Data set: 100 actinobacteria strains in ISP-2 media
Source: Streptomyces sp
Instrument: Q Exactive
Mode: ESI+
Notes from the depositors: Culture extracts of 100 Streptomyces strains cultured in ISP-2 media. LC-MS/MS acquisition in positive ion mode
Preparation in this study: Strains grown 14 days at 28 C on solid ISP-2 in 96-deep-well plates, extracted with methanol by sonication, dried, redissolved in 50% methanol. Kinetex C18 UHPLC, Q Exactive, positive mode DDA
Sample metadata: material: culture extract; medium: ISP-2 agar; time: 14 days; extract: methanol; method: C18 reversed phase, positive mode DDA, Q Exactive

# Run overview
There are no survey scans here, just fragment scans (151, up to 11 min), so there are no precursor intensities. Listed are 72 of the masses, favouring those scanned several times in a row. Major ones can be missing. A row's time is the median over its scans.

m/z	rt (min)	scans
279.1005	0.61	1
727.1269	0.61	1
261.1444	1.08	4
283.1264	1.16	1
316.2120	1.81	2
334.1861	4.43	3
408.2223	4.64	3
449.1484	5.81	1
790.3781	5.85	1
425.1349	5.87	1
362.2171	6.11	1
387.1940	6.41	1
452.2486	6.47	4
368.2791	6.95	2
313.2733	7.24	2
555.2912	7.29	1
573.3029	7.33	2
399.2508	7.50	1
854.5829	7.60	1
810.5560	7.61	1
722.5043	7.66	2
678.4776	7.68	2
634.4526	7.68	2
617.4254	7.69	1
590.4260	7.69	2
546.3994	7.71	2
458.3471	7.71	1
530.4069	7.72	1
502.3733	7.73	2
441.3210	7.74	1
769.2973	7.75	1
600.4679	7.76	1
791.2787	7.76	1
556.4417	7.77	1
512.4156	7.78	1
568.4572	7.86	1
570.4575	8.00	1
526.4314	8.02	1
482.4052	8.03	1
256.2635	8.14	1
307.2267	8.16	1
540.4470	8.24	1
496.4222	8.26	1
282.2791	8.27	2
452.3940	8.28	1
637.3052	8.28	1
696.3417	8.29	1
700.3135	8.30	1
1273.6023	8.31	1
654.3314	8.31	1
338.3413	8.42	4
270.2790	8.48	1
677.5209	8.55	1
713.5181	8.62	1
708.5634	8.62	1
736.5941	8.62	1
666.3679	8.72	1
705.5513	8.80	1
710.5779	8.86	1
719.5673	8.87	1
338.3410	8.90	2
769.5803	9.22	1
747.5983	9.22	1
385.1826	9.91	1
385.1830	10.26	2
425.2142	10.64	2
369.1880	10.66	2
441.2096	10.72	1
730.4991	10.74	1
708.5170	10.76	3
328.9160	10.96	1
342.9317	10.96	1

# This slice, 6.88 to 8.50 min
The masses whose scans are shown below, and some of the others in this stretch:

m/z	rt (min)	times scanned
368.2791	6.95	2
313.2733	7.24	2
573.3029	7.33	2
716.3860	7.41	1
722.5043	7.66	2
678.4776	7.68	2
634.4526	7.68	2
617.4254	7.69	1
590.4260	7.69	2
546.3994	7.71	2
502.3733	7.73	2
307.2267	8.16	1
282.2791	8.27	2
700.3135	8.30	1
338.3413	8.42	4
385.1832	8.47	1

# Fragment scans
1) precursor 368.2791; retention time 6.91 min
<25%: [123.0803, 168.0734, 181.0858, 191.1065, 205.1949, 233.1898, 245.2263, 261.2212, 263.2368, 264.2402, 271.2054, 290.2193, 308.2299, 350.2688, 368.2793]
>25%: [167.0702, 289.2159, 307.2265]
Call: Ion formula C21H38NO4+; adduct and structure open.
Peak assignments:
- 167.0702 = C9H11O3+
- 191.1065 = C12H15O2+
- 205.1949 = C15H25+ loss of C6H13NO4
- 233.1898 = C16H25O+ loss of C5H13NO3
- 261.2212 = C18H29O+ loss of C3H9NO3
- 263.2368 = C18H31O+ loss of C3H7NO3
- 289.2159 = C19H29O2+
- 307.2265 = C19H31O3+ loss of C2H7NO
- 350.2688 = C21H36NO3+ loss of H2O
- 368.2793 = C21H38NO4+ precursor

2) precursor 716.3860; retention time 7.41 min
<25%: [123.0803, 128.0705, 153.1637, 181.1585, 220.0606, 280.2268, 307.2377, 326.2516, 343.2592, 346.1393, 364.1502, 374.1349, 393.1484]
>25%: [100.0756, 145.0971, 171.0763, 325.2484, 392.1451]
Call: Likely formula C36H53N5O10 ([M+H]+, ion C36H54N5O10+). Likely class: Carboxylic acids and derivatives.
Peak assignments:
- 100.0756 = C5H10NO+
- 128.0705 = C6H10NO2+
- 145.0971 = C6H13N2O2+
- 153.1637 = C11H21+
- 171.0763 = C7H11N2O3+
- 181.1585 = C12H21O+
- 307.2377 = C18H31N2O2+
- 325.2484 = C18H33N2O3+
- 343.2592 = C18H35N2O4+
- 346.1393 = C17H20N3O5+
- 374.1349 = C18H20N3O6+

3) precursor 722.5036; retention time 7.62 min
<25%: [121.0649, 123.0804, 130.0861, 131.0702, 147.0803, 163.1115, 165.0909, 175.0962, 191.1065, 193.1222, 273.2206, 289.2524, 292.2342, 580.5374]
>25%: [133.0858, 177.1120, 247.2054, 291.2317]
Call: Ion formula C37H72NO12+; adduct and structure open. Likely class: Phenol ethers.
Peak assignments:
- 121.0649 = C8H9O+
- 123.0804 = C8H11O+
- 131.0702 = C6H11O3+
- 133.0858 = C6H13O3+
- 147.0803 = C10H11O+
- 163.1115 = C11H15O+
- 165.0909 = C10H13O2+
- 175.0962 = C8H15O4+
- 177.1120 = C8H17O4+
- 191.1065 = C12H15O2+
- 193.1222 = C12H17O2+
- 247.2054 = C17H27O+
- 273.2206 = C19H29O+
- 289.2524 = C20H33O+
- 291.2317 = C19H31O2+

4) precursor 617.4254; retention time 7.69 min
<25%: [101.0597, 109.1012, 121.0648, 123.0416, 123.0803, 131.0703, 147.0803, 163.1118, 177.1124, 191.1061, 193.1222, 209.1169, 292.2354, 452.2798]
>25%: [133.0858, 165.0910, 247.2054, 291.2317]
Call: [M+H]+ of C33H60O10. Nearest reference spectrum Nonoxynol-9, CCCCCCCCCc1ccc(OCCOCCOCCOCCOCCOCCOCCOCCOCCO)cc1; the fit is partial, so an isomer is as likely. Belongs to Benzenoids / Phenol ethers.
Peak assignments:
- 121.0648 = C8H9O+
- 133.0858 = C6H13O3+
- 147.0803 = C10H11O+
- 165.0910 = C10H13O2+
- 177.1124 = C8H17O4+
- 247.2054 = C17H27O+
- 291.2317 = C19H31O2+

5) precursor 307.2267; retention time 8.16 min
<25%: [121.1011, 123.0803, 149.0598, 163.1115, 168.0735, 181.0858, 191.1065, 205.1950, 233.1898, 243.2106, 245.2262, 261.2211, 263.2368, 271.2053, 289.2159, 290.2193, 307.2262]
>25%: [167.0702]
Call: Ion formula C19H31O3+; adduct and structure open.
Peak assignments:
- 167.0702 = C9H11O3+ loss of C10H20
- 191.1065 = C12H15O2+ loss of C7H16O
- 233.1898 = C16H25O+ loss of C3H6O2
- 263.2368 = C18H31O+ loss of CO2
- 289.2159 = C19H29O2+ loss of H2O
- 307.2262 = C19H31O3+ precursor

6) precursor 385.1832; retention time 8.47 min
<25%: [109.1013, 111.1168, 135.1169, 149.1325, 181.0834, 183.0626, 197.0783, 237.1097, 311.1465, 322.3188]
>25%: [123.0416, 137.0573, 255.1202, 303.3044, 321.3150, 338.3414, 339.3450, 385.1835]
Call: Likely formula C17H30O8 ([M+Na]+, ion C17H30NaO8+).
Peak assignments:
- 109.1013 = C8H13+
- 111.1168 = C8H15+
- 123.0416 = C5H8NaO2+
- 135.1169 = C10H15+
- 137.0573 = C6H10NaO2+
- 149.1325 = C11H17+
- 181.0834 = C8H14NaO3+
- 183.0626 = C7H12NaO4+
- 197.0783 = C8H14NaO4+ loss of C9H16O4
- 237.1097 = C11H18NaO4+ loss of C6H12O4
- 255.1202 = C11H20NaO5+ loss of C6H10O3
- 311.1465 = C14H24NaO6+ loss of C3H6O2
- 385.1835 = C17H30NaO8+ precursor

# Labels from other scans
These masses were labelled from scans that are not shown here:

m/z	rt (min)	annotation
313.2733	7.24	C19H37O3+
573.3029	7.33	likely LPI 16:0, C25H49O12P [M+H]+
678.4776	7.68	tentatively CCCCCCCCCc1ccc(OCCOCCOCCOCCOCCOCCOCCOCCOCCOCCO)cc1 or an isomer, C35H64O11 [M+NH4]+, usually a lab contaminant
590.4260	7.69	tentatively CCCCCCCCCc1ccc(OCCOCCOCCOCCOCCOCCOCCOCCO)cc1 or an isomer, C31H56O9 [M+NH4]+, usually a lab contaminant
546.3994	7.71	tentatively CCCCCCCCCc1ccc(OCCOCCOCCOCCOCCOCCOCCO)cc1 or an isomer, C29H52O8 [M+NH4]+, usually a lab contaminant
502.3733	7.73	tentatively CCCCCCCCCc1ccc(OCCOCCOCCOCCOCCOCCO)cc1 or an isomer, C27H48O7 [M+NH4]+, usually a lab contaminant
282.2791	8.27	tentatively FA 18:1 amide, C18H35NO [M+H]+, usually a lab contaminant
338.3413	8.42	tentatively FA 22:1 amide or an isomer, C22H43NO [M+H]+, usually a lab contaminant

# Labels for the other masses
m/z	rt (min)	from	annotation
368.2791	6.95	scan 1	C21H38NO4+
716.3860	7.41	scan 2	probably C36H53N5O10 [M+H]+
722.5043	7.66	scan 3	C37H72NO12+, in a PEG-type series, so probably a contaminant
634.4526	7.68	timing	probably [M+NH4]+ of the molecule that gives 617.4254 (tentatively Nonoxynol-9 or an isomer), usually a lab contaminant
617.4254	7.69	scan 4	tentatively Nonoxynol-9 or an isomer, C33H60O10 [M+H]+, usually a lab contaminant
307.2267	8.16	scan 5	C19H31O3+
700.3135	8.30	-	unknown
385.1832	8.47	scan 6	probably C17H30O8 [M+Na]+

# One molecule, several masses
- At 7.69 min, 2 masses probably come from one molecule, tentatively Nonoxynol-9 or an isomer (C33H60O10), usually a lab contaminant: 617.4254 [M+H]+ and 634.4526 [M+NH4]+.